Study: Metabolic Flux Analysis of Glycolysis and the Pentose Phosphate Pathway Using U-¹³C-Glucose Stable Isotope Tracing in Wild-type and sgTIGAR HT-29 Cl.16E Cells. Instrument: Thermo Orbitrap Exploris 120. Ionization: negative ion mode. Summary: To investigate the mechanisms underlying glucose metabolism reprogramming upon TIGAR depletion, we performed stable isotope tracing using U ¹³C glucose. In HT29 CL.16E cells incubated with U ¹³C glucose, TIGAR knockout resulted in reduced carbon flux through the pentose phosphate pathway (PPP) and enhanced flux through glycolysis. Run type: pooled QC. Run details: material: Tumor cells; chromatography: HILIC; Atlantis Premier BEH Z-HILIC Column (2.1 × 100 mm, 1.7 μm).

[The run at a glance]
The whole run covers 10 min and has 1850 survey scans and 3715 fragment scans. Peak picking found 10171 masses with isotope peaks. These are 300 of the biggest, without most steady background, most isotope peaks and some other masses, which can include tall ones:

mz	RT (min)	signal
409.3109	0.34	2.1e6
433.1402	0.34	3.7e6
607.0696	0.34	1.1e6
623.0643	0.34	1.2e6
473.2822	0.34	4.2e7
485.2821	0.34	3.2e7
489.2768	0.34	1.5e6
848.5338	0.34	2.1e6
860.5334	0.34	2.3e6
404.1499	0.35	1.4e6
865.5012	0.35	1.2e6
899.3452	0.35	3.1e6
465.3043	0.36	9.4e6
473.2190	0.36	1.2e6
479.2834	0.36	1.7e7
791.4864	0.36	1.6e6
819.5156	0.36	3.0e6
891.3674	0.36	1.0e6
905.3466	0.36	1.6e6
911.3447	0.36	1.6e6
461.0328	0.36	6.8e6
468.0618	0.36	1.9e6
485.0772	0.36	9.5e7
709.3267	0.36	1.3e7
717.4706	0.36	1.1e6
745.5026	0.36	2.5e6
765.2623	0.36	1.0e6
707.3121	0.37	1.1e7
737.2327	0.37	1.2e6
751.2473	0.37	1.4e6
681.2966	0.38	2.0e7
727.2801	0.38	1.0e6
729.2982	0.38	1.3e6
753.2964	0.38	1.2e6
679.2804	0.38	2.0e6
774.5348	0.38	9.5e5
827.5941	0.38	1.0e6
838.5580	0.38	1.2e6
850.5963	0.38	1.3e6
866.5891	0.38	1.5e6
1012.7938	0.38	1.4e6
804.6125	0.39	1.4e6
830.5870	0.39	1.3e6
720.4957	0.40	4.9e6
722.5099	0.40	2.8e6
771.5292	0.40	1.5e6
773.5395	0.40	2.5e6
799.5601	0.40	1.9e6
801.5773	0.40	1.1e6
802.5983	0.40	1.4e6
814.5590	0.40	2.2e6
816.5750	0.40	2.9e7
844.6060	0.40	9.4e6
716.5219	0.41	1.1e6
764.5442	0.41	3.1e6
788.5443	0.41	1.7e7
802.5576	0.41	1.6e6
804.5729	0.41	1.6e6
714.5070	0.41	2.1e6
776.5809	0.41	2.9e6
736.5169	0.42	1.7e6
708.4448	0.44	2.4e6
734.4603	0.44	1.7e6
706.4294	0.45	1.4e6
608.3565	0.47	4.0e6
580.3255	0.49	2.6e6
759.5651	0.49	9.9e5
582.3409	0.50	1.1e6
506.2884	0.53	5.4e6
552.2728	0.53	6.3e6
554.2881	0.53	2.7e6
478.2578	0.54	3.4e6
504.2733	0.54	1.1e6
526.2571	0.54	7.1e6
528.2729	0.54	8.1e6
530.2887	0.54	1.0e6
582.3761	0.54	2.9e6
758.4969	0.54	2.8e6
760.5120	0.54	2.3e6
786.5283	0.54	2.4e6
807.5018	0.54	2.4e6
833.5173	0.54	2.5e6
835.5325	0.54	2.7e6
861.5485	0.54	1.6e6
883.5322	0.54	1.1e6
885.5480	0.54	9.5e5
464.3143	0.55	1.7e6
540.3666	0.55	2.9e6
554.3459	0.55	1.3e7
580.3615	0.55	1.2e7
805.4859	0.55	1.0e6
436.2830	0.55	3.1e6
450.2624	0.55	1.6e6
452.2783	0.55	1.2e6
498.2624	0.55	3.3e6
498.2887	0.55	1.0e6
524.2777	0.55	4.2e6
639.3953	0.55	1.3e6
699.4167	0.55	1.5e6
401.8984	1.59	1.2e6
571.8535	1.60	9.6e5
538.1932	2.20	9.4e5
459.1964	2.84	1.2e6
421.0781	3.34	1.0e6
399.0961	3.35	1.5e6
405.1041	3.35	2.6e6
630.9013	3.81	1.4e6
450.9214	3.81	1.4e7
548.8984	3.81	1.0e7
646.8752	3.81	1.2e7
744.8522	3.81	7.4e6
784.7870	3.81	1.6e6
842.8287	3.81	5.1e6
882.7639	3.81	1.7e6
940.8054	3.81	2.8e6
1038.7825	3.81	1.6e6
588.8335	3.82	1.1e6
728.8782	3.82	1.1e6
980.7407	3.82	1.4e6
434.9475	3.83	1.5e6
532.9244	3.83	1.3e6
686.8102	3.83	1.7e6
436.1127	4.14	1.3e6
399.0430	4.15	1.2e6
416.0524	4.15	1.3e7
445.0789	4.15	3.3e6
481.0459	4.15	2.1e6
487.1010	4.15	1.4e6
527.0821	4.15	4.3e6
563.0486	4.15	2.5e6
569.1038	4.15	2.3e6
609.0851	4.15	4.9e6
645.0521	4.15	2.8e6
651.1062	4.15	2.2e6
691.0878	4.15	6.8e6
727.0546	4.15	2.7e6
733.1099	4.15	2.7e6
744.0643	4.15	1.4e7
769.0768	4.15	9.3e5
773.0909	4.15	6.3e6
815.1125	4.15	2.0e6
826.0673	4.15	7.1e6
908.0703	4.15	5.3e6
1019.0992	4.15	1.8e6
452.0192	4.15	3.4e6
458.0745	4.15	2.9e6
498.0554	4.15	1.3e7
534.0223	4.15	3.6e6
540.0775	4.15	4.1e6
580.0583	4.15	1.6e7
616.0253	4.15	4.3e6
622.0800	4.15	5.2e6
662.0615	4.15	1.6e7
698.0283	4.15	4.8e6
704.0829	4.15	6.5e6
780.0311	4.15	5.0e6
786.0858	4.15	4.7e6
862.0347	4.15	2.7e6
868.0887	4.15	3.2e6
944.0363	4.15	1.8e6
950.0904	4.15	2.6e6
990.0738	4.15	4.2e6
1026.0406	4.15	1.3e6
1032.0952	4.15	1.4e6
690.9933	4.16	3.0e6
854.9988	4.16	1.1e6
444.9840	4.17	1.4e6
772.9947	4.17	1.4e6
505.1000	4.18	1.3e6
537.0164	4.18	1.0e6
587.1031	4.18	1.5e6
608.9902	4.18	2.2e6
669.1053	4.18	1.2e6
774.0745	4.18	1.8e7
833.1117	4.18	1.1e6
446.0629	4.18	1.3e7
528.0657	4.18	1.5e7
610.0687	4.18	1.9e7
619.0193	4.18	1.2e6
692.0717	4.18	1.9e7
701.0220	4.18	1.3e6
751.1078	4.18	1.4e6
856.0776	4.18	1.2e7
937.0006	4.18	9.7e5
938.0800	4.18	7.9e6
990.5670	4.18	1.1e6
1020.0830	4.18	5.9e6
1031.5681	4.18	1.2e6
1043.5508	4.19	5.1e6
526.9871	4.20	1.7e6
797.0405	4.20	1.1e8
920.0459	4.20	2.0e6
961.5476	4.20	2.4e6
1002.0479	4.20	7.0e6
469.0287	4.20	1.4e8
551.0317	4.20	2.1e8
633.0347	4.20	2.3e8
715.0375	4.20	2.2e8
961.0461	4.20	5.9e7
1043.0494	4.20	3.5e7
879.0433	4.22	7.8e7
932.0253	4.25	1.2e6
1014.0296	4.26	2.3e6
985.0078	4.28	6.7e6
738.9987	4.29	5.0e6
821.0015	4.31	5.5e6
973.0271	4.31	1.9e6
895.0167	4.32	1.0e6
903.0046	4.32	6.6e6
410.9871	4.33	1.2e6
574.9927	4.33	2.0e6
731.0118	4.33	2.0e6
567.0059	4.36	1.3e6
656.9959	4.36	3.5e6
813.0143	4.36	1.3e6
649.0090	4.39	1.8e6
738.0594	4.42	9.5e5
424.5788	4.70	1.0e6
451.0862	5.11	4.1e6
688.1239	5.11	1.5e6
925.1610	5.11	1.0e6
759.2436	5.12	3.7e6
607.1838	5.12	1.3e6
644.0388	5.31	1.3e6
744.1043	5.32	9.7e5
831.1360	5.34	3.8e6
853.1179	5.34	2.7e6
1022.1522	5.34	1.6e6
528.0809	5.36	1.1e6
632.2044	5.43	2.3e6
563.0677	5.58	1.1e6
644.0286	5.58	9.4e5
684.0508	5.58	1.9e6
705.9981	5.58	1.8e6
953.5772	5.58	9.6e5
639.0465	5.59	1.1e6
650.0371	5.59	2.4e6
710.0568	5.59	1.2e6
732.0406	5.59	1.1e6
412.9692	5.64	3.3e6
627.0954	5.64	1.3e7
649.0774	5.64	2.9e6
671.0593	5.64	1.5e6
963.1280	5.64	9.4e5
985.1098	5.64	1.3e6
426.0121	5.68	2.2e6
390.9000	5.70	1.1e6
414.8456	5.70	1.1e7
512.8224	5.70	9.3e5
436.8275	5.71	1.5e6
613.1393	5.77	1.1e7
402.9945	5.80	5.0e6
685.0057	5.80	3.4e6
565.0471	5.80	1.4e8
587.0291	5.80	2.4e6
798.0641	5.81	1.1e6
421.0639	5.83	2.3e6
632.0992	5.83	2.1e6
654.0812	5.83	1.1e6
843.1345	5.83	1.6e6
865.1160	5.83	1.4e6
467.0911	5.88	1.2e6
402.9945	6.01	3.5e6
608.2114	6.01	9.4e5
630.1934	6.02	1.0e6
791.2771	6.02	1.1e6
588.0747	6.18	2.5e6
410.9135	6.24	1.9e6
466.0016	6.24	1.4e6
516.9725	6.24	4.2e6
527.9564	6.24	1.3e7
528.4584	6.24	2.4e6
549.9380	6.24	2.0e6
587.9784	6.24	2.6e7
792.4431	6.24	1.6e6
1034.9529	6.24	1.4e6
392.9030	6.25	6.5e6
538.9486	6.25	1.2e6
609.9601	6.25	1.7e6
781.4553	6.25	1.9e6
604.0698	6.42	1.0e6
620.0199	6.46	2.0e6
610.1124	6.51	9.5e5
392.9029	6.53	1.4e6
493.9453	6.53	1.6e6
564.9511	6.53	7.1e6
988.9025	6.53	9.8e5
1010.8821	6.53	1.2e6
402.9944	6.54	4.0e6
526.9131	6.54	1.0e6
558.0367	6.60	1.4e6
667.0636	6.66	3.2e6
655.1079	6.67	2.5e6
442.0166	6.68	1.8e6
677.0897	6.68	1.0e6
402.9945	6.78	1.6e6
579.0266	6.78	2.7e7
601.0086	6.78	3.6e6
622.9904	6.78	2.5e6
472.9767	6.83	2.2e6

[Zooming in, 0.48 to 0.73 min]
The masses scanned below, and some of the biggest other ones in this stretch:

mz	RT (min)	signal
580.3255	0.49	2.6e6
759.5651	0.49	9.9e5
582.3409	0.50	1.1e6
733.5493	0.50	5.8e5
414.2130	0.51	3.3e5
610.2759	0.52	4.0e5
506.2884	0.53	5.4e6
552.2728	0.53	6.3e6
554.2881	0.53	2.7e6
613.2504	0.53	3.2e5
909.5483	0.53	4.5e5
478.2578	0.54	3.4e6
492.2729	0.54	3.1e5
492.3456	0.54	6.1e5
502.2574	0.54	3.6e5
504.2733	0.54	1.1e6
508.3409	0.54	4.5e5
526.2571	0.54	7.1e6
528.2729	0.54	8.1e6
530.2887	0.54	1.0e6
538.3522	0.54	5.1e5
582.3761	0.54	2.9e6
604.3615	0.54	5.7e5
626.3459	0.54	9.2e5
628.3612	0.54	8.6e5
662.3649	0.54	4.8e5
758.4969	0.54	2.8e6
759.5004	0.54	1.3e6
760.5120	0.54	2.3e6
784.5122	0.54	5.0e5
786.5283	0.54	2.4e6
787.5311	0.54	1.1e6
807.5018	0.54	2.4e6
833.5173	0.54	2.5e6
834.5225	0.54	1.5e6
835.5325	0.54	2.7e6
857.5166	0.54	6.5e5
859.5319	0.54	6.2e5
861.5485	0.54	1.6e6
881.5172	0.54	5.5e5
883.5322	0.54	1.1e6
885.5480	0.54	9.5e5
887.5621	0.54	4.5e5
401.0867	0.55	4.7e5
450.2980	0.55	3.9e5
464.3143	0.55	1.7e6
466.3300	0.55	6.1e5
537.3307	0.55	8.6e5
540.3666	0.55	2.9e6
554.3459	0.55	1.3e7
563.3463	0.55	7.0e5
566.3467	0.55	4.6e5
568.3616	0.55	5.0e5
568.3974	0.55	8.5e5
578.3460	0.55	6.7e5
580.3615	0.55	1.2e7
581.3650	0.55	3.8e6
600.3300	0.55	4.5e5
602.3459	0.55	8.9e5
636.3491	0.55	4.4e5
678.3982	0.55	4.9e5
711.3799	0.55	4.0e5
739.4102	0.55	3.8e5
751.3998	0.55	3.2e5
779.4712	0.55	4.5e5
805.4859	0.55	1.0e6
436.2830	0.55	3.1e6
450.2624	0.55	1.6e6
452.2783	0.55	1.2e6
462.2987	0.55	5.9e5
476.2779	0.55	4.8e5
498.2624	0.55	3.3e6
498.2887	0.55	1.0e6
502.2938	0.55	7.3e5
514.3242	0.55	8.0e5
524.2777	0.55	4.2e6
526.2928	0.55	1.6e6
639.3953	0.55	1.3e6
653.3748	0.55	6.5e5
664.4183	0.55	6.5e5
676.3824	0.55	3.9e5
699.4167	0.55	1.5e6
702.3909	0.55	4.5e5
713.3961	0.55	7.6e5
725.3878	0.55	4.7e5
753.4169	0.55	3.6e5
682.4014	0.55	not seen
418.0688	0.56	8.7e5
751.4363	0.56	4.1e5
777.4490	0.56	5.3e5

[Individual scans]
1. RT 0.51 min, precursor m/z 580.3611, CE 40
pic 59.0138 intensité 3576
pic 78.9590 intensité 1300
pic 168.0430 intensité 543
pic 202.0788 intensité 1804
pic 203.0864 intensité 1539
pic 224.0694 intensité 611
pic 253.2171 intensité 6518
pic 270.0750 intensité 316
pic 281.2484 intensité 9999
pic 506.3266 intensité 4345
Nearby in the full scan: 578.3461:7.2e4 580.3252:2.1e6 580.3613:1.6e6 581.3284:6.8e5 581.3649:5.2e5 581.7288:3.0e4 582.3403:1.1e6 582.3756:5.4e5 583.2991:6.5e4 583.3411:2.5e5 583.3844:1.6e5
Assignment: A weak lead: LPC 18:1, C26H52NO7P, [M+CH3COO]-. Confidence 0.51. The spectrum may be mixed.
Annotated peaks:
59.0138 C2H3O2-
78.9590 O3P-
168.0430 C4H11NO4P-
224.0694 C7H15NO5P-
253.2171 C16H29O2-
281.2484 C18H33O2-
506.3266 C25H49NO7P-

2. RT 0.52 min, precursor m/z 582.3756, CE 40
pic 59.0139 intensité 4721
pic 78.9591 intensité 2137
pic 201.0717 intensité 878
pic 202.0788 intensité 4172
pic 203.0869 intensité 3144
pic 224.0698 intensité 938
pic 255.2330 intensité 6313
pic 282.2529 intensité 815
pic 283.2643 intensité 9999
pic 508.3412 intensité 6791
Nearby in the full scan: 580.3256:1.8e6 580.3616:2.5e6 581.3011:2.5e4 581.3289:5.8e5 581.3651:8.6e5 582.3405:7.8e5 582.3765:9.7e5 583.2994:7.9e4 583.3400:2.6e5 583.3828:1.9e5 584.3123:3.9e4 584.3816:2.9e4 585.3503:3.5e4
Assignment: A weak lead: LPC 18:0, C26H54NO7P, [M+CH3COO]-. Confidence 0.62.
Annotated peaks:
59.0139 C2H3O2-
78.9591 O3P-
224.0698 C7H15NO5P-
255.2330 C16H31O2-
283.2643 C18H35O2-
508.3412 C25H51NO7P-

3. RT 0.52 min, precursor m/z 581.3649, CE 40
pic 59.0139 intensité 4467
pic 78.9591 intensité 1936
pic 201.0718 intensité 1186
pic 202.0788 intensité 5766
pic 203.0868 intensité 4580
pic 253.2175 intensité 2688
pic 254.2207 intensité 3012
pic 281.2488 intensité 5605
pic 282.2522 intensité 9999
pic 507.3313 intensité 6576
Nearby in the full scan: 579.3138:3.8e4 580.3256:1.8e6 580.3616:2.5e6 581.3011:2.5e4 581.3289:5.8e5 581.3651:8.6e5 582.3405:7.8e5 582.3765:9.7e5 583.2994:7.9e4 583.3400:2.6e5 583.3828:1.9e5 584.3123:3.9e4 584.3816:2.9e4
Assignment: Ion formula probably C28H55NO9P-. Confidence 0.88. Class: Glycerophospholipids. What was isolated is the M+1 isotope of that ion.

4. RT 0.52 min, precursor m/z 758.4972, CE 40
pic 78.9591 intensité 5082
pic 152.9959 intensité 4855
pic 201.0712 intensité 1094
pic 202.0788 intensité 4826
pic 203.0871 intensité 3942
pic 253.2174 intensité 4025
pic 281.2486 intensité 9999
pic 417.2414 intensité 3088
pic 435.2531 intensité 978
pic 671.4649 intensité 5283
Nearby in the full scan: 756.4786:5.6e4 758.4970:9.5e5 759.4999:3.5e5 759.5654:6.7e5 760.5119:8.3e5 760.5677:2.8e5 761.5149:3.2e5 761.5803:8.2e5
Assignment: phosphatidylserine; PS 16:1_18:1; C40H74NO10P; [M-H]-.
Annotated peaks:
78.9591 O3P-
152.9959 C3H6O5P-
253.2174 C16H29O2-
281.2486 C18H33O2-
417.2414 C21H38O6P-
435.2531 C21H40O7P-
671.4649 C37H68O8P-

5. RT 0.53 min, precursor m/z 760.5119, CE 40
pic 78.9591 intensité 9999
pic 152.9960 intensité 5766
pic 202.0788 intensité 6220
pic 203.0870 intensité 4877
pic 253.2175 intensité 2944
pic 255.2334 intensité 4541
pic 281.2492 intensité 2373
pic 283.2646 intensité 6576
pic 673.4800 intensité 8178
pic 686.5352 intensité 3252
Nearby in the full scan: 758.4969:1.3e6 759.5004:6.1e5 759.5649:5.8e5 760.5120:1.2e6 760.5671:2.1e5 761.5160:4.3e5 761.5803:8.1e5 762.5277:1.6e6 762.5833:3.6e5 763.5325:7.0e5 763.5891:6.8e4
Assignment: phosphatidylserine; PS 34:1; C40H76NO10P; [M-H]-.
Annotated peaks:
78.9591 O3P-
152.9960 C3H6O5P-
253.2175 C16H29O2-
255.2334 C16H31O2-
281.2492 C18H33O2-
283.2646 C18H35O2-
673.4800 C37H70O8P-

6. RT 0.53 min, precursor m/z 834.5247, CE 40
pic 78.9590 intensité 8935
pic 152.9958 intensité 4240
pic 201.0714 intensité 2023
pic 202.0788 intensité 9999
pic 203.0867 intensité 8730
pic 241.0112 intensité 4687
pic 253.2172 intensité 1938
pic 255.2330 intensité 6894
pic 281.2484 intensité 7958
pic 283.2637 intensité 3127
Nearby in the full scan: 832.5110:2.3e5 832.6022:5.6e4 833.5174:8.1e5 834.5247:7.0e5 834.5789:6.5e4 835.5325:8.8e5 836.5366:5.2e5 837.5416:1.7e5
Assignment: A weak lead: PI 34:2, C43H79O13P, [M-H]-. What was isolated is the M+1 isotope of that ion. Confidence 0.67.

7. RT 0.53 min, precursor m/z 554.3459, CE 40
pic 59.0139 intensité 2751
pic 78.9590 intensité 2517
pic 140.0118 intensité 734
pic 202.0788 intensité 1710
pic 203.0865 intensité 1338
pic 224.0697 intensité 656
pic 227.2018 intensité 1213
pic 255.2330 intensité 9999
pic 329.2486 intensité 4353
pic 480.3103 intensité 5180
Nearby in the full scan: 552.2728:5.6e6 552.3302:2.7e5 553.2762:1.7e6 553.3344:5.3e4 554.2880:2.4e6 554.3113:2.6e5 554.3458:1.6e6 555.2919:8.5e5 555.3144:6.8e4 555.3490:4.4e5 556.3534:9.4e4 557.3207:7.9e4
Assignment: Composition C26H53NO9P-; not identified further. Confidence 1.00. Class: Glycerophospholipids.
Annotated peaks:
59.0139 C2H3O2-
78.9590 O3P-
140.0118 C2H7NO4P-
224.0697 C7H15NO5P-
227.2018 C14H27O2-
255.2330 C16H31O2-
480.3103 C23H47NO7P-

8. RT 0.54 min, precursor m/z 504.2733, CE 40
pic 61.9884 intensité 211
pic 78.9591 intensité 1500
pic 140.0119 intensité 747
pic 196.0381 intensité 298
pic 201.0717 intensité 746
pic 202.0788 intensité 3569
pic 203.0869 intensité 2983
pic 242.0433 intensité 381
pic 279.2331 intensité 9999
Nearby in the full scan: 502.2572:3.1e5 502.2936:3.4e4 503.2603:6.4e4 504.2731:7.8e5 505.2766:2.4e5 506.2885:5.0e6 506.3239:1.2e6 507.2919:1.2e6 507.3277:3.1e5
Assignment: Ion formula probably C24H43NO8P-. This ion alone may not settle the call. Confidence 0.89.
Annotated peaks:
78.9591 O3P-
140.0119 C2H7NO4P-
279.2331 C18H31O2-

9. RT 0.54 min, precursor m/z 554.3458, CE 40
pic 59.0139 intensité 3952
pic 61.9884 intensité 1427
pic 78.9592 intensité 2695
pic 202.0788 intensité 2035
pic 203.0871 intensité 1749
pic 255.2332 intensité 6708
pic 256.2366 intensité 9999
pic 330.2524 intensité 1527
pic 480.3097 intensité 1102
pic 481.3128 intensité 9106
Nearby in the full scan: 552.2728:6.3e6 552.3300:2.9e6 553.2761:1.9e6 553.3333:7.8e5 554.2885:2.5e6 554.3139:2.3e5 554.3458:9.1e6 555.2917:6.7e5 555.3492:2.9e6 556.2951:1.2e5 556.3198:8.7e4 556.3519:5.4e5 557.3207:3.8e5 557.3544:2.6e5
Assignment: Composition C26H53NO9P-; not identified further.

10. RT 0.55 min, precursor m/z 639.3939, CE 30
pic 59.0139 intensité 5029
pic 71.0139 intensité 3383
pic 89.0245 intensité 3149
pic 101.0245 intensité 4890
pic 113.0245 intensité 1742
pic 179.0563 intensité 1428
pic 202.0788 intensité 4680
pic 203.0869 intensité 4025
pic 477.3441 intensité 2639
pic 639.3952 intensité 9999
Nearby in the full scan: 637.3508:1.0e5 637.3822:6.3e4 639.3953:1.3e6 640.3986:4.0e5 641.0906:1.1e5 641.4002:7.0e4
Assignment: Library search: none. Tentative formulas, best first: C35H59O8S-, score 0.27. Low-mass fragments fit 113.0245 C5H5O3-, 101.0245 C4H5O3-, 89.0245 C3H5O3-, 71.0139 C3H3O2-, 59.0139 C2H3O2-. Commonly read as 113.0245 (hexuronic acid or hexose fragment), 89.0245 (lactate), though other structures fit.

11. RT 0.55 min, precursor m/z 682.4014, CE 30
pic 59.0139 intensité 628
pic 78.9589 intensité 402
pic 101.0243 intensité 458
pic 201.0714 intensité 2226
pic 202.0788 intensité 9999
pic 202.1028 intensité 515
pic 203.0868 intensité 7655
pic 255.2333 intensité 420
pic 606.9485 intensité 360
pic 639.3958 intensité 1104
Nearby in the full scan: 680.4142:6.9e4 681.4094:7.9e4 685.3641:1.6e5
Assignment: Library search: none. Formula: undetermined. Mass differences fit HNCO to 639.3958. Low-mass fragments fit 59.0139 C2H3O2-.

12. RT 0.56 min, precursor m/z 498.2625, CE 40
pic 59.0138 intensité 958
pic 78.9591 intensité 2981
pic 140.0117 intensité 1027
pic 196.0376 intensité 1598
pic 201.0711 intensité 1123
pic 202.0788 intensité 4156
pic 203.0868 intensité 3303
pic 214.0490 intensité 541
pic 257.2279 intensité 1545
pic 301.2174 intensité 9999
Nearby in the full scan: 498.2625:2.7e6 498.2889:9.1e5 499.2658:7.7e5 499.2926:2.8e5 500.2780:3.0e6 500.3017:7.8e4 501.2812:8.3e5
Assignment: [M-H]- of LPE 20:5, C25H42NO7P (rule-based lipid annotation).
Annotated peaks:
59.0138 C2H3O2-
78.9591 O3P-
140.0117 C2H7NO4P-
196.0376 C5H11NO5P-
214.0490 C5H13NO6P-
257.2279 C19H29-
301.2174 C20H29O2-

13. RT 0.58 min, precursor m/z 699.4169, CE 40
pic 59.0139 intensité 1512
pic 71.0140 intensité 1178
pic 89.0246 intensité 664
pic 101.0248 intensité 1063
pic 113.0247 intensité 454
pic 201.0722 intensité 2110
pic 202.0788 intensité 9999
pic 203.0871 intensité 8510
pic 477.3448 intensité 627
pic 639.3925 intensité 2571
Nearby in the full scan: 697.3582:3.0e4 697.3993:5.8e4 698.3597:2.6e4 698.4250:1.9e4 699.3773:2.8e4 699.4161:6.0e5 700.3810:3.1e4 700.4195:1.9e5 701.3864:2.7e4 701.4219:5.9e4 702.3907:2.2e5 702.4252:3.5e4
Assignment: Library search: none. Formula: undetermined. Low-mass fragments fit 101.0248 C4H5O3-, 89.0246 C3H5O3-, 71.0140 C3H3O2-, 59.0139 C2H3O2-.

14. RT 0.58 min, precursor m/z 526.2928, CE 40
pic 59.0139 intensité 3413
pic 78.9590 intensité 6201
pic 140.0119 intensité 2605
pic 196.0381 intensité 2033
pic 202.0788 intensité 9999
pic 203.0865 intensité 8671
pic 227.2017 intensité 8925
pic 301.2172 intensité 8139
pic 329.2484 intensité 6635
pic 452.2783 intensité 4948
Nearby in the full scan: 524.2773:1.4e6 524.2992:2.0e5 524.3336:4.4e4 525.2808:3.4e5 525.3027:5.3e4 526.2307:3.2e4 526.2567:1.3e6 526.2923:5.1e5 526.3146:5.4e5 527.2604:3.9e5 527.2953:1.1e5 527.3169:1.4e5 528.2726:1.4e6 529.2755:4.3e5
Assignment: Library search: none. Tentative formulas, best first: C27H45NO7P-, score 0.54. Top candidate: [M-H]- of C27H46NO7P. Assuming C27H45NO7P-: assigned ions: 329.2484 C22H33O2-, 301.2172 C20H29O2-, 227.2017 C14H27O2-, 196.0381 C5H11NO5P-, 140.0119 C2H7NO4P-, 78.9590 O3P-, 59.0139 C2H3O2-. The spectrum may be mixed.

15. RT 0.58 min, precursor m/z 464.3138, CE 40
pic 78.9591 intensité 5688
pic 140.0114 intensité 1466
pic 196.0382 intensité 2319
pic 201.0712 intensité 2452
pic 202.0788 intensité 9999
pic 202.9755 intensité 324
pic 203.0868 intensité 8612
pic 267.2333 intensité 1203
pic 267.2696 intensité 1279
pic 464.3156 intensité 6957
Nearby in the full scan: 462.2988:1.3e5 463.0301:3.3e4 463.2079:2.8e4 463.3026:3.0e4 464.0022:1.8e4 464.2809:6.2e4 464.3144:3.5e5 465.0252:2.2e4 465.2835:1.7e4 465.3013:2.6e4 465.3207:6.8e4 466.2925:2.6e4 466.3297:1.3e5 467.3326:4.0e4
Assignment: Likely formula C23H48NO6P ([M-H]-, ion C23H47NO6P-). Confidence 0.93. Class: Glycerophospholipids.
Annotated peaks:
78.9591 O3P-
140.0114 C2H7NO4P-
196.0382 C5H11NO5P-
267.2333 C17H31O2-
267.2696 C18H35O-
464.3156 precursor

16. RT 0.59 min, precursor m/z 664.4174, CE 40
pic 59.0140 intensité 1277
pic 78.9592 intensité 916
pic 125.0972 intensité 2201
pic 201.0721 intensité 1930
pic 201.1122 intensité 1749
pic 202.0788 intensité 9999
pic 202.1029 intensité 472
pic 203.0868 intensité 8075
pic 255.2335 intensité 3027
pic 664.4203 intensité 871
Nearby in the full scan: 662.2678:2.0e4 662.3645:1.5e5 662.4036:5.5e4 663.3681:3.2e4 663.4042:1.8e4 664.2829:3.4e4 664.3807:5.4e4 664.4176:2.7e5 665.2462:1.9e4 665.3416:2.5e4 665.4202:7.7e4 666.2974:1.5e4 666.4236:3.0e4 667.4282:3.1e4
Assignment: A weak lead: PC 25:1;O2, C33H64NO10P, [M-H]-. Confidence 0.67.
Annotated peaks:
59.0140 C2H3O2-
78.9592 O3P-
125.0972 C8H13O-
255.2335 C16H31O2-
664.4203 precursor

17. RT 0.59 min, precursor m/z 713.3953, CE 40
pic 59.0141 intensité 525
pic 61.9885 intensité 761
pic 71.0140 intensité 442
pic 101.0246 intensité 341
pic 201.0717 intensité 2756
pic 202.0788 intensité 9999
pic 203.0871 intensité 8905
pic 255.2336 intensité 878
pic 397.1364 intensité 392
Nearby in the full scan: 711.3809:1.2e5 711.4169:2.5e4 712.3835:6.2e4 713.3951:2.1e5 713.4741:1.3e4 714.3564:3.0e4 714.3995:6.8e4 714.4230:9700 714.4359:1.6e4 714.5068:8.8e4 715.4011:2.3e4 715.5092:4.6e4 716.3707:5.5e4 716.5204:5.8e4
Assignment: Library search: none. Tentative formulas, best first: C46H53N2O5-, score 0.24. Low-mass fragments fit 59.0141 C2H3O2-.

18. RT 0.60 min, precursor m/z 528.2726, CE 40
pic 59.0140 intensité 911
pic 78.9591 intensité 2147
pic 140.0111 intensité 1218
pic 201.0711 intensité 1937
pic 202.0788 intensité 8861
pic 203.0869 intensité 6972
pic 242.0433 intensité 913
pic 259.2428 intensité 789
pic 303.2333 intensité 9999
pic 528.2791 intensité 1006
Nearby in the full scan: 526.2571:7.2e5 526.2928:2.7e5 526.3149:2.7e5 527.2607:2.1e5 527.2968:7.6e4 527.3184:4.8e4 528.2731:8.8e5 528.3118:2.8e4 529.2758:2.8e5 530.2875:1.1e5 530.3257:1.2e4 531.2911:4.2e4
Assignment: Ion formula probably C24H44NNaO8P-. Confidence 0.73. Class: Glycerophospholipids. This ion alone may not settle the call.
Annotated peaks:
59.0140 C2H3O2-
78.9591 O3P-
259.2428 C19H31-
303.2333 C20H31O2-

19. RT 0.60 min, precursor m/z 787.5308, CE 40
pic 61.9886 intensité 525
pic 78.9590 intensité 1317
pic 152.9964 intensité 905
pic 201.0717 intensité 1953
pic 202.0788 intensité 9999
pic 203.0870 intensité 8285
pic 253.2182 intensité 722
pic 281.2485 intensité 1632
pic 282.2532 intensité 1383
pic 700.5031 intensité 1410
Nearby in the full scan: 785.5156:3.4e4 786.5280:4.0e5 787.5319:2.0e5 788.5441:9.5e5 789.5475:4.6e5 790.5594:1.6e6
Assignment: Probably PS 36:2, C42H78NO10P, as [M-H]-. What was isolated is the M+1 isotope of that ion. Confidence 0.83.

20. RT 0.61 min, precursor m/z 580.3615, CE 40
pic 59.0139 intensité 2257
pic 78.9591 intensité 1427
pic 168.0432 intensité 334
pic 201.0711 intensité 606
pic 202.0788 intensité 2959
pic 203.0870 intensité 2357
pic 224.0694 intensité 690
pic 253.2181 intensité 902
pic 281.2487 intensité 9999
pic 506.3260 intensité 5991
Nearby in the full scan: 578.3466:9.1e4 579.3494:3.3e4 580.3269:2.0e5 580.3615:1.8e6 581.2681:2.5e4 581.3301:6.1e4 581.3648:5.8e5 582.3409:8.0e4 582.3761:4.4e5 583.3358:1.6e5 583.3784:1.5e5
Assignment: Composition C28H55NO9P-; not identified further. Confidence 0.99. Class: Glycerophospholipids.
Annotated peaks:
59.0139 C2H3O2-
78.9591 O3P-
224.0694 C7H15NO5P-
253.2181 C16H29O2-
281.2487 C18H33O2-
506.3260 C25H49NO7P-

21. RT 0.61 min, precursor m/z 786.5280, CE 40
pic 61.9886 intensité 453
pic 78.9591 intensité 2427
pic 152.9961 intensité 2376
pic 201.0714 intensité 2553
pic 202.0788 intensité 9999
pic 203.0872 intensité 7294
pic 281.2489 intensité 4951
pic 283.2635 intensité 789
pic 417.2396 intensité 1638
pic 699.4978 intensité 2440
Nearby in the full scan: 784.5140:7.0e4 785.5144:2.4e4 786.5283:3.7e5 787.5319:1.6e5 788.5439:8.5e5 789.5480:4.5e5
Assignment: Fragments are those of a phosphatidylserine. Mass fits PS 18:1_18:1, C42H78NO10P, as [M-H]-.
Annotated peaks:
78.9591 O3P-
152.9961 C3H6O5P-
281.2489 C18H33O2-
283.2635 C18H35O2-
699.4978 C39H72O8P-

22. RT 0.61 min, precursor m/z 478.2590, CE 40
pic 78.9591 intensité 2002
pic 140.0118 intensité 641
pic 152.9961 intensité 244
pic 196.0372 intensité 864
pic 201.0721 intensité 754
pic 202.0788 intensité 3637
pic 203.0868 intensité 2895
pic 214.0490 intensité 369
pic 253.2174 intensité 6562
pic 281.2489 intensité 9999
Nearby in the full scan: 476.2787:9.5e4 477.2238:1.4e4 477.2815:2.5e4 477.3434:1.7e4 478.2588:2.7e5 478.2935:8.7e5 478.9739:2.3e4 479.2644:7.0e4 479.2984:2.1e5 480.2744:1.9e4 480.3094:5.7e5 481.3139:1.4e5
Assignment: Likely formula C22H42NO8P ([M-H]-, ion C22H41NO8P-). Confidence 0.85. Class: Glycerophospholipids. The spectrum may be mixed.
Annotated peaks:
78.9591 O3P-
140.0118 C2H7NO4P-
196.0372 C5H11NO5P-
253.2174 C16H29O2-
281.2489 C18H33O2-
Candidates for C22H42NO8P [M-H]-, with the chance of each:
CCCCCCC=CCCCCCCCC(=O)OCC(COP(=O)(O)OCCN)OC=O (in silico) 9%
CCCCCCC=CCCCCCCCC(=O)OC(COC=O)COP(=O)(O)OCCN (in silico) 6%
other 85%

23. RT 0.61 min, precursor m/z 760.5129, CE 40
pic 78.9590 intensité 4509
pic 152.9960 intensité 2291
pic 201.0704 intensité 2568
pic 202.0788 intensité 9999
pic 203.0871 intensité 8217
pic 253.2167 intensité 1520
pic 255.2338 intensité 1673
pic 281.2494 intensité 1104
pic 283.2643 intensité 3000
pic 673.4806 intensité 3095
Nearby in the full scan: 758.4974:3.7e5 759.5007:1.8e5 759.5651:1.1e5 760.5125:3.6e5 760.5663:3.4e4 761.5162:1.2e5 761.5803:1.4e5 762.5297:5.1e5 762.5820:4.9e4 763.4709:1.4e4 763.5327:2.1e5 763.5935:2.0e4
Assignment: Level 3: PS 34:1 | C40H76NO10P | [M-H]-. Only the total of carbons and double bonds is known.
Annotated peaks:
78.9590 O3P-
152.9960 C3H6O5P-
253.2167 C16H29O2-
255.2338 C16H31O2-
281.2494 C18H33O2-
283.2643 C18H35O2-
673.4806 C37H70O8P-

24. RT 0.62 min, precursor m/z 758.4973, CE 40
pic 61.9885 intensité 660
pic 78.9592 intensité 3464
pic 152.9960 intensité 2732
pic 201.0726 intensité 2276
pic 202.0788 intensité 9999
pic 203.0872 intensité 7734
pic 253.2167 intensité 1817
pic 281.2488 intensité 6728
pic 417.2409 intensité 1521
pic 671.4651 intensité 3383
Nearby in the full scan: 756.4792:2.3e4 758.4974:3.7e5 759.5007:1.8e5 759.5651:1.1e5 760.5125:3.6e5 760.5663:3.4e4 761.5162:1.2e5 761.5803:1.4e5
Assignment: Fragments are those of a phosphatidylserine. Mass fits PS 16:1_18:1, C40H74NO10P, as [M-H]-.
Annotated peaks:
78.9592 O3P-
152.9960 C3H6O5P-
253.2167 C16H29O2-
281.2488 C18H33O2-
417.2409 C21H38O6P-
671.4651 C37H68O8P-

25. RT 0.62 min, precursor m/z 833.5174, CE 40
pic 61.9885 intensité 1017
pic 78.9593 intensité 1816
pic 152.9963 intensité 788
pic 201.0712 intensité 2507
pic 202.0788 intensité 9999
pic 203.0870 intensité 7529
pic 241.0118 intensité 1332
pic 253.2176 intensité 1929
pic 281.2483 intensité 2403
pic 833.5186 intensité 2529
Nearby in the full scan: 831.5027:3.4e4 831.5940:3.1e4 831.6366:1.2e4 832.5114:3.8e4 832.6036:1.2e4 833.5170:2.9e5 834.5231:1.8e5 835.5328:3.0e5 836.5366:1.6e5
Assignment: [M-H]- of PI 16:1_18:1, C43H79O13P (rule-based lipid annotation).
Annotated peaks:
78.9593 O3P-
152.9963 C3H6O5P-
241.0118 C6H10O8P-
253.2176 C16H29O2-
281.2483 C18H33O2-
833.5186 precursor

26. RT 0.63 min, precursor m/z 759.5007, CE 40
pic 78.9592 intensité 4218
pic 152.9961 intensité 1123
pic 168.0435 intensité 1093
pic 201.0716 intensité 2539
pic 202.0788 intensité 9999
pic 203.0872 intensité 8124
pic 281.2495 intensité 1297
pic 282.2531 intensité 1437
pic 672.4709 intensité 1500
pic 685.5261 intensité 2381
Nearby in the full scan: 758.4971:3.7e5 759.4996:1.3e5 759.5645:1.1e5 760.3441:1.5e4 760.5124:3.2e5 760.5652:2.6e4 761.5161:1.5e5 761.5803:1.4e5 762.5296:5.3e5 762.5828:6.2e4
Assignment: Probably PS 34:2, C40H74NO10P, as [M-H]-. What was isolated is the M+1 isotope of that ion. Confidence 0.86.

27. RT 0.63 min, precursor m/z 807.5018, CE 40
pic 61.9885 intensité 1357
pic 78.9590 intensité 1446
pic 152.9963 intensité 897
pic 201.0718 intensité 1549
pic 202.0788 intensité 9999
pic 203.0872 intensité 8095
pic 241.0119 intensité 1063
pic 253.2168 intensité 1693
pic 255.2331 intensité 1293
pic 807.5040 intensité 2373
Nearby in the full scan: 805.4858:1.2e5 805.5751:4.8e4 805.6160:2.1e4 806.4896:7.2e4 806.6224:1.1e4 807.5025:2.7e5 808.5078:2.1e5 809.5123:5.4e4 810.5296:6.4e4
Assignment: Composition C41H76O13P-; not identified further. Confidence 0.95. Class: Glycerophospholipids. A better scan would help confirm this.
Annotated peaks:
78.9590 O3P-
152.9963 C3H6O5P-
241.0119 C6H10O8P-
253.2168 C16H29O2-
255.2331 C16H31O2-
807.5040 precursor

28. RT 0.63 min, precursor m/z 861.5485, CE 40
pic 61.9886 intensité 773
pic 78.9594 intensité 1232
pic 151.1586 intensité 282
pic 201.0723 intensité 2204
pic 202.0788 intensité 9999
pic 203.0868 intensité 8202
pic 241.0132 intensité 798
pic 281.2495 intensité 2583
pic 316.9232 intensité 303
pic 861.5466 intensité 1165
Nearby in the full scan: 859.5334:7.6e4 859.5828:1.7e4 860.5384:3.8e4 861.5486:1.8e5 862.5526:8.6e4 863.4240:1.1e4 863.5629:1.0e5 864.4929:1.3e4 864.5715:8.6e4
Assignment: Fragments are those of a phosphatidylinositol. Mass fits PI 18:1_18:1, C45H83O13P, as [M-H]-. Chain lengths come from the fragments; sn-positions and double-bond positions are open.
Annotated peaks:
78.9594 O3P-
281.2495 C18H33O2-
861.5466 precursor

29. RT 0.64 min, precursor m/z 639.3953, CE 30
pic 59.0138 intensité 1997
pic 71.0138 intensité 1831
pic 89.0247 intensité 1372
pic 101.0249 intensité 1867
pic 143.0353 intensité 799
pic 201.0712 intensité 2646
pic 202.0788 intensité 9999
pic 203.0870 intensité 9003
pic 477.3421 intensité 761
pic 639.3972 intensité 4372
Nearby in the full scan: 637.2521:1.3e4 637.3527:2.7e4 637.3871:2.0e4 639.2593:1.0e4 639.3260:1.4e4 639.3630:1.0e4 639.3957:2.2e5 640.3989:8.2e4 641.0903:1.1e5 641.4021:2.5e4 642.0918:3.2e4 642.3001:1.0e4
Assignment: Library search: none. Formula: undetermined. Low-mass fragments fit 143.0353 C6H7O4-, 101.0249 C4H5O3-, 89.0247 C3H5O3-, 71.0138 C3H3O2-, 59.0138 C2H3O2-.

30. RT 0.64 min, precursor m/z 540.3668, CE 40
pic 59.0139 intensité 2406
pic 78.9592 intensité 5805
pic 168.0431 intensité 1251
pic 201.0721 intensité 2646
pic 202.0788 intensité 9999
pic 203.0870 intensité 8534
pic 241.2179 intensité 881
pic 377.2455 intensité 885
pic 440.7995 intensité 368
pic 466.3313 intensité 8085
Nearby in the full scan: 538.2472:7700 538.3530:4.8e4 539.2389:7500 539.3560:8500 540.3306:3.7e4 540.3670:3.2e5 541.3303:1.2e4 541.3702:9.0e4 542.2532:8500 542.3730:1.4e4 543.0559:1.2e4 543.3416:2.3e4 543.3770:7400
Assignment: Level 4: C25H54NO6P | [M+HCOO]-.
Annotated peaks:
59.0139 C2H3O2-
78.9592 O3P-
168.0431 C4H11NO4P-
241.2179 C15H29O2-
377.2455 C19H38O5P-
466.3313 C23H49NO6P-

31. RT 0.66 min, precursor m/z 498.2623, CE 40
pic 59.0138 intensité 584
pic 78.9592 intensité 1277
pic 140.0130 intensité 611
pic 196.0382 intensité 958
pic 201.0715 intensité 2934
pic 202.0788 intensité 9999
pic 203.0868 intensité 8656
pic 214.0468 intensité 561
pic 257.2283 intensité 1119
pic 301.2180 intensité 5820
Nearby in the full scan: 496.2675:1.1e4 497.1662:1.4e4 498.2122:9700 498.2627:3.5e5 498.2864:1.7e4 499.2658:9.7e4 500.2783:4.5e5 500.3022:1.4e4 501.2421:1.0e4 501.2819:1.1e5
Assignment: Fragments are those of a lysophosphatidylethanolamine. Mass fits LPE 20:5, C25H42NO7P, as [M-H]-. Double-bond position and branching are not determined.
Annotated peaks:
59.0138 C2H3O2-
78.9592 O3P-
196.0382 C5H11NO5P-
257.2283 C19H29-
301.2180 C20H29O2-

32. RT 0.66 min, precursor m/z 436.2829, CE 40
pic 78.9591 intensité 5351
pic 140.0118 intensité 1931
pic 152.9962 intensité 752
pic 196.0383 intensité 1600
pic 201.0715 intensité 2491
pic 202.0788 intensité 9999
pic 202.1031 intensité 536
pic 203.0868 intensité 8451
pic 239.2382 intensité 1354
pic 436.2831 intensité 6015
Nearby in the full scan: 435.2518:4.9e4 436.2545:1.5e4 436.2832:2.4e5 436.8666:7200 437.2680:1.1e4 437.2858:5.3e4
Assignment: A weak lead: LPE O-16:1, C21H44NO6P, [M-H]-. Confidence 0.60.
Annotated peaks:
78.9591 O3P-
140.0118 C2H7NO4P-
152.9962 C3H6O5P-
196.0383 C5H11NO5P-
239.2382 C16H31O-
436.2831 precursor

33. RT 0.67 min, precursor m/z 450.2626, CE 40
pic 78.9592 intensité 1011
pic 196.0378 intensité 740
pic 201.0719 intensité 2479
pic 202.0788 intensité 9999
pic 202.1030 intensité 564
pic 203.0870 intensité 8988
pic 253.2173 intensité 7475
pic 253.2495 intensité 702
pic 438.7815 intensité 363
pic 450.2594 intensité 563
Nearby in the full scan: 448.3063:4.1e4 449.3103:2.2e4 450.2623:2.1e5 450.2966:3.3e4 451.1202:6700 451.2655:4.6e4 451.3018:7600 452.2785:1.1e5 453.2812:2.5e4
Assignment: Lipid: LPE 16:1 (C21H42NO7P, [M-H]-).
Annotated peaks:
78.9592 O3P-
196.0378 C5H11NO5P-
253.2173 C16H29O2-
450.2594 precursor

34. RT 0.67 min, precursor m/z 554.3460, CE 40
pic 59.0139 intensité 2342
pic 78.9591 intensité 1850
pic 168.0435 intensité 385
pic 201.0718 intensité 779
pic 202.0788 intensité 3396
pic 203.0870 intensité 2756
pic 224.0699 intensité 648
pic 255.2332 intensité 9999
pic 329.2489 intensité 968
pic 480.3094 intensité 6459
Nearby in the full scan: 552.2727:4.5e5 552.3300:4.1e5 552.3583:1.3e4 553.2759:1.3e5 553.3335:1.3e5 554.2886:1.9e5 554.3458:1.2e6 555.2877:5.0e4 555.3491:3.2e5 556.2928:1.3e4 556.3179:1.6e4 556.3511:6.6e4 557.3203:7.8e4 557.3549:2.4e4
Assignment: Composition C26H53NO9P-; not identified further. Confidence 1.00. Class: Glycerophospholipids.
Annotated peaks:
59.0139 C2H3O2-
78.9591 O3P-
224.0699 C7H15NO5P-
255.2332 C16H31O2-
480.3094 C23H47NO7P-

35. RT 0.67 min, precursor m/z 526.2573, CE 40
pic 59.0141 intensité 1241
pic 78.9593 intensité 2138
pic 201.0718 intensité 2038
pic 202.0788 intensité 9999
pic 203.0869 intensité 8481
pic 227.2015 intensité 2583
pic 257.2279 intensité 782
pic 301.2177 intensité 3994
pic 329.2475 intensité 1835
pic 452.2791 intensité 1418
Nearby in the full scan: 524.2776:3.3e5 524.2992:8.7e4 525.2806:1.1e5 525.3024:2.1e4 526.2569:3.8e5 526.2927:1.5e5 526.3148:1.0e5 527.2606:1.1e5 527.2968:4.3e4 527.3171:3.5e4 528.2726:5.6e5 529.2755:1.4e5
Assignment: Likely formula C26H42NO8P ([M-H]-, ion C26H41NO8P-). Confidence 0.80. Class: Glycerophospholipids.
Annotated peaks:
59.0141 C2H3O2-
78.9593 O3P-
227.2015 C14H27O2-
257.2279 C19H29-
301.2177 C20H29O2-
Candidates for C26H42NO8P [M-H]-, with the chance of each:
CCC=CCC=CCC=CCC=CCC=CCCCC(=O)OC(COC=O)COP(=O)(O)OCCN (in silico) 9%
CCC=CCC=CCC=CCC=CCC=CCCCC(=O)OCC(COP(=O)(O)OCCN)OC=O (in silico) 7%
other 84%

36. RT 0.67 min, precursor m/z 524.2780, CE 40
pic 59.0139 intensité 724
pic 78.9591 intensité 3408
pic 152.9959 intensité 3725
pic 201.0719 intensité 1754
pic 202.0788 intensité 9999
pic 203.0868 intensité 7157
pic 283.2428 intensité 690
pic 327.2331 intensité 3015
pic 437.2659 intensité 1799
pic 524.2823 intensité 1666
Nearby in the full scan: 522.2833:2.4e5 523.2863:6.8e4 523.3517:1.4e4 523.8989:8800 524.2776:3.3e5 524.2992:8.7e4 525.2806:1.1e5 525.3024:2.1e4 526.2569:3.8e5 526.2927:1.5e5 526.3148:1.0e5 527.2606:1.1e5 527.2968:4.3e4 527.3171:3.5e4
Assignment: lysophosphatidylethanolamine; LPE 22:6; C27H44NO7P; [M-H]-.
Annotated peaks:
59.0139 C2H3O2-
78.9591 O3P-
152.9959 C3H6O5P-
283.2428 C21H31-
327.2331 C22H31O2-
524.2823 precursor

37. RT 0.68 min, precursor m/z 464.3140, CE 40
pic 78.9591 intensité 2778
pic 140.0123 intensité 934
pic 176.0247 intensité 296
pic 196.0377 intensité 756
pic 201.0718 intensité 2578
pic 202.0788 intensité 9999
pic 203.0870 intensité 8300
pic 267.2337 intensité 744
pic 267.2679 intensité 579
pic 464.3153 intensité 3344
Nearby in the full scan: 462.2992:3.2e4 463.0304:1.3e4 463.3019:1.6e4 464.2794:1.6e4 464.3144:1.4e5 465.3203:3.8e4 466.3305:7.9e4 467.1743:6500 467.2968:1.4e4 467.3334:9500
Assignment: Likely formula C23H48NO6P ([M-H]-, ion C23H47NO6P-). Confidence 0.93. Class: Glycerophospholipids.
Annotated peaks:
78.9591 O3P-
140.0123 C2H7NO4P-
196.0377 C5H11NO5P-
267.2337 C17H31O2-
464.3153 precursor

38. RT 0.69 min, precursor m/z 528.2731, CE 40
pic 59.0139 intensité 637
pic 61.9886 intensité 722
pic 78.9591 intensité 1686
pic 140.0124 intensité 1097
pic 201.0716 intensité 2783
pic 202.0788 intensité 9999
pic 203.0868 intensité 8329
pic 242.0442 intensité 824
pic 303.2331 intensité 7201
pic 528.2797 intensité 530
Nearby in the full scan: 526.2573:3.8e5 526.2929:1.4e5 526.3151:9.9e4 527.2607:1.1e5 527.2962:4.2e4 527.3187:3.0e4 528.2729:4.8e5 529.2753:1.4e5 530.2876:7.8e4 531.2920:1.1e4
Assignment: Ion formula probably C26H43NO8P-. Confidence 0.66.
Annotated peaks:
59.0139 C2H3O2-
78.9591 O3P-
140.0124 C2H7NO4P-
242.0442 C6H13NO7P-
303.2331 C20H31O2-
528.2797 precursor
Candidates for C26H44NO8P [M-H]-, with the chance of each:
CCCCCC=CCC=CCC=CCC=CCCCC(=O)OC(COC=O)COP(=O)(O)OCCN (in silico) 13%
CCCCCC=CCC=CCC=CCC=CCCCC(=O)OCC(COP(=O)(O)OCCN)OC=O (in silico) 3%
other 84%

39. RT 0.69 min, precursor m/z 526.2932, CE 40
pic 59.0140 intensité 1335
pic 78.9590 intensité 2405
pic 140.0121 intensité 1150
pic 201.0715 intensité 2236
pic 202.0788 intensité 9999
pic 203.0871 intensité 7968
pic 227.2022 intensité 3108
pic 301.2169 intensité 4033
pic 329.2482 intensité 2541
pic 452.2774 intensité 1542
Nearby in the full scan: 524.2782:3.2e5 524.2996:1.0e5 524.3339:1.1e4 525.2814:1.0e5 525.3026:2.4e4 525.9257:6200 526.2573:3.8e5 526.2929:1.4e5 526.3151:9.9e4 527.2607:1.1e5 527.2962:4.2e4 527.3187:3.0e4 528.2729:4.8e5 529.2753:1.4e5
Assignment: Ion formula probably C27H45NO7P-. The call may need more than this one scan. Confidence 0.75. The spectrum may be mixed.
Annotated peaks:
59.0140 C2H3O2-
78.9590 O3P-
140.0121 C2H7NO4P-
227.2022 C14H27O2-
301.2169 C20H29O2-
329.2482 C22H33O2-
Candidates for C27H46NO7P [M-H]-, with the chance of each:
CCC=CCC=CCC=CCC=CCC=CCCCC(=O)OCC(O)COP(=O)(O)OCCN(C)C (in silico) 11%
other 89%

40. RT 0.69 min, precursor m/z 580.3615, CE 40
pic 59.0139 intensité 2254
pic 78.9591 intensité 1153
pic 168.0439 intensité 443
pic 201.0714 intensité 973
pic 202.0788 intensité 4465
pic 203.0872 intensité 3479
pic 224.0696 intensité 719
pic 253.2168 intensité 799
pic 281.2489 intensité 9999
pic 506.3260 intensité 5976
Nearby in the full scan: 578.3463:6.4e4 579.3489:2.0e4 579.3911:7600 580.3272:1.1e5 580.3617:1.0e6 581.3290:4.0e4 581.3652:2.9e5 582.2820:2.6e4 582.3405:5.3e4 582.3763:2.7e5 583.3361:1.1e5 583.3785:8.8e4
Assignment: Composition C28H55NO9P-; not identified further. Confidence 0.99. Class: Glycerophospholipids.
Annotated peaks:
59.0139 C2H3O2-
78.9591 O3P-
168.0439 C4H11NO4P-
224.0696 C7H15NO5P-
253.2168 C16H29O2-
281.2489 C18H33O2-
506.3260 C25H49NO7P-

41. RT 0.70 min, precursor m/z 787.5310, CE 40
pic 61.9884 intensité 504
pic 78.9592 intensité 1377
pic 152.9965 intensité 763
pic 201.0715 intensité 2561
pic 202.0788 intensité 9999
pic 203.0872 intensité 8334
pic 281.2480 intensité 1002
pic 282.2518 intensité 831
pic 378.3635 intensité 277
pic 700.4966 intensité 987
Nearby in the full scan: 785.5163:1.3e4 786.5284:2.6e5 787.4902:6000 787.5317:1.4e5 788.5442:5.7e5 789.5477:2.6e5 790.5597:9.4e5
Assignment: Probably PS 36:2, C42H78NO10P, as [M-H]-. What was isolated is the M+1 isotope of that ion. Confidence 0.84.

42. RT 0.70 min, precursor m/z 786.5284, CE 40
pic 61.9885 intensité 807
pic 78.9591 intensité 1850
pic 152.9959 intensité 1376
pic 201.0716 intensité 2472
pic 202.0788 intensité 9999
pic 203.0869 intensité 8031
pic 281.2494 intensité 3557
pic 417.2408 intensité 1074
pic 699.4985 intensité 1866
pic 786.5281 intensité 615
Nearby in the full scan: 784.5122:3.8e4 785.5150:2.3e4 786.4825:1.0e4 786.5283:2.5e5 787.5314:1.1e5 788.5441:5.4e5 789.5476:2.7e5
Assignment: phosphatidylserine; PS 18:1_18:1; C42H78NO10P; [M-H]-. Chain lengths come from the fragments; sn-positions and double-bond positions are open.
Annotated peaks:
78.9591 O3P-
152.9959 C3H6O5P-
281.2494 C18H33O2-
417.2408 C21H38O6P-
699.4985 C39H72O8P-
786.5281 precursor

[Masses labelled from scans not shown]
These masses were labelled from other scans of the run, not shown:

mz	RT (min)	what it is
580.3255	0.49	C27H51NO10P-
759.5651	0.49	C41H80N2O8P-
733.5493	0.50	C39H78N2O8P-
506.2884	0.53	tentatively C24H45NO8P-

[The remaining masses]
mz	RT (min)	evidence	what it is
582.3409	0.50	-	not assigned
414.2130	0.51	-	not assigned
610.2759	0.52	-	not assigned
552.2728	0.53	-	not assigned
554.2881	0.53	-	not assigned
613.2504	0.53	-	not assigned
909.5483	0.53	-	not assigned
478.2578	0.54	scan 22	probably C22H42NO8P [M-H]- (the spectrum may be mixed)
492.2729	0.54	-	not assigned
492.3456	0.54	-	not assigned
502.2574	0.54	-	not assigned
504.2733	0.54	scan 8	tentatively C24H43NO8P-
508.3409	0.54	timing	probably [M-H]- of the molecule that gives 554.3459 (C25H52NO7P)
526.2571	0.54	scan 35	probably C26H42NO8P [M-H]-
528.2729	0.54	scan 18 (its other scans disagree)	tentatively C24H44NNaO8P-
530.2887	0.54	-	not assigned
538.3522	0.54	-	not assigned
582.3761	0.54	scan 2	tentatively LPC 18:0, C26H54NO7P [M+CH3COO]-
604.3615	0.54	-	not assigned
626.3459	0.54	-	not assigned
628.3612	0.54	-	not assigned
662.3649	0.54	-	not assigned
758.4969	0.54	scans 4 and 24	PS 16:1_18:1, C40H74NO10P [M-H]-
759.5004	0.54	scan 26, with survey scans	probably an isotope peak of 758.4969
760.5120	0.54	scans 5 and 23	PS 34:1, C40H76NO10P [M-H]-
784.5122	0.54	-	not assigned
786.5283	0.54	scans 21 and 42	PS 18:1_18:1, C42H78NO10P [M-H]-
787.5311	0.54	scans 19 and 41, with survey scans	probably an isotope peak of 786.5283
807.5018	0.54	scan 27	probably C41H76O13P-
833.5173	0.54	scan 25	PI 16:1_18:1, C43H79O13P [M-H]-
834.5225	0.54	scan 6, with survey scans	probably an isotope peak of 833.5173
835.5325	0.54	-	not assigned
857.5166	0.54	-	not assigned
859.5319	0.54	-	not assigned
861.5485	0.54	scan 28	PI 18:1_18:1, C45H83O13P [M-H]-
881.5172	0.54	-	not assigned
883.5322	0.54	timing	probably [M+Na-2H]- of the molecule that gives 861.5485 (PI 18:1_18:1)
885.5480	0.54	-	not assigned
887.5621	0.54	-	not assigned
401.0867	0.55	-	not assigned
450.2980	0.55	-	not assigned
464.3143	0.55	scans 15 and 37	probably C23H48NO6P [M-H]-
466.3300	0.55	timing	probably an in-source fragment of the molecule that gives 540.3666 (C25H54NO6P)
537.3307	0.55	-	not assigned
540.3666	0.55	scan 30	probably C25H54NO6P [M+HCOO]-
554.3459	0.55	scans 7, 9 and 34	C26H53NO9P-, which with 508.3409 fits [M+HCOO]- of C25H52NO7P
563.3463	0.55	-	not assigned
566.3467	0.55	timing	probably [M+HCOO]- of the molecule that gives 580.3615 (tentatively LPC 18:1)
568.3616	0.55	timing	probably [M+HCOO]- of the molecule that gives 582.3761 (tentatively LPC 18:0)
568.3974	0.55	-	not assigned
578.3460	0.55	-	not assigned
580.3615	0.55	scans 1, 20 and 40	tentatively LPC 18:1, C26H52NO7P [M+CH3COO]- (the spectrum may be mixed)
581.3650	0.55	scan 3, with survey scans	probably an isotope peak of 580.3615
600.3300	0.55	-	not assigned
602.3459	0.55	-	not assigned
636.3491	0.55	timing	probably [M+CF3COO]- of the molecule that gives 582.3761 (tentatively LPC 18:0)
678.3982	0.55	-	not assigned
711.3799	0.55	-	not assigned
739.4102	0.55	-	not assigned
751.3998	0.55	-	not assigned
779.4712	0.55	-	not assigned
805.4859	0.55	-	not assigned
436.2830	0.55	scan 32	tentatively LPE O-16:1, C21H44NO6P [M-H]-
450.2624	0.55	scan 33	LPE 16:1, C21H42NO7P [M-H]-
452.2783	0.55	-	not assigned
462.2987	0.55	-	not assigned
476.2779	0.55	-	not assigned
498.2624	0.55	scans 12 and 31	LPE 20:5, C25H42NO7P [M-H]-
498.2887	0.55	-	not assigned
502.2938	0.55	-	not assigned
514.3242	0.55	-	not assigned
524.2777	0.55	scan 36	LPE 22:6, C27H44NO7P [M-H]-
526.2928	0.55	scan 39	tentatively C27H45NO7P- (the spectrum may be mixed)
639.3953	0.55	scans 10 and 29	not assigned
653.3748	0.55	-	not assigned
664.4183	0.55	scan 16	tentatively PC 25:1;O2, C33H64NO10P [M-H]-
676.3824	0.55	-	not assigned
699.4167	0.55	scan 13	not assigned
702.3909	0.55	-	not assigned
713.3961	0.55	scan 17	not assigned
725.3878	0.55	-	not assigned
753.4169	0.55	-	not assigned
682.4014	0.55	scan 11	not assigned
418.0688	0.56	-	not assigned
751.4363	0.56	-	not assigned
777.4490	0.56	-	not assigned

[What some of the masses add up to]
- At 0.54 min, 2 masses probably come from one molecule, PI 18:1_18:1 (C45H83O13P): 861.5485 [M-H]- and 883.5322 [M+Na-2H]-.
- At 0.54 min, 3 masses probably come from one molecule, tentatively LPC 18:0 (C26H54NO7P): 582.3761 [M+CH3COO]-, 568.3616 [M+HCOO]- and 636.3491 [M+CF3COO]-.
- At 0.55 min, 2 masses probably come from one molecule, tentatively LPC 18:1 (C26H52NO7P): 580.3615 [M+CH3COO]- and 566.3467 [M+HCOO]-.
- At 0.55 min, 2 masses probably come from one molecule, C25H54NO6P: 540.3666 [M+HCOO]- and 466.3300 fragment.
- At 0.55 min, 2 masses probably come from one molecule, C25H52NO7P: 554.3459 [M+HCOO]- and 508.3409 [M-H]-.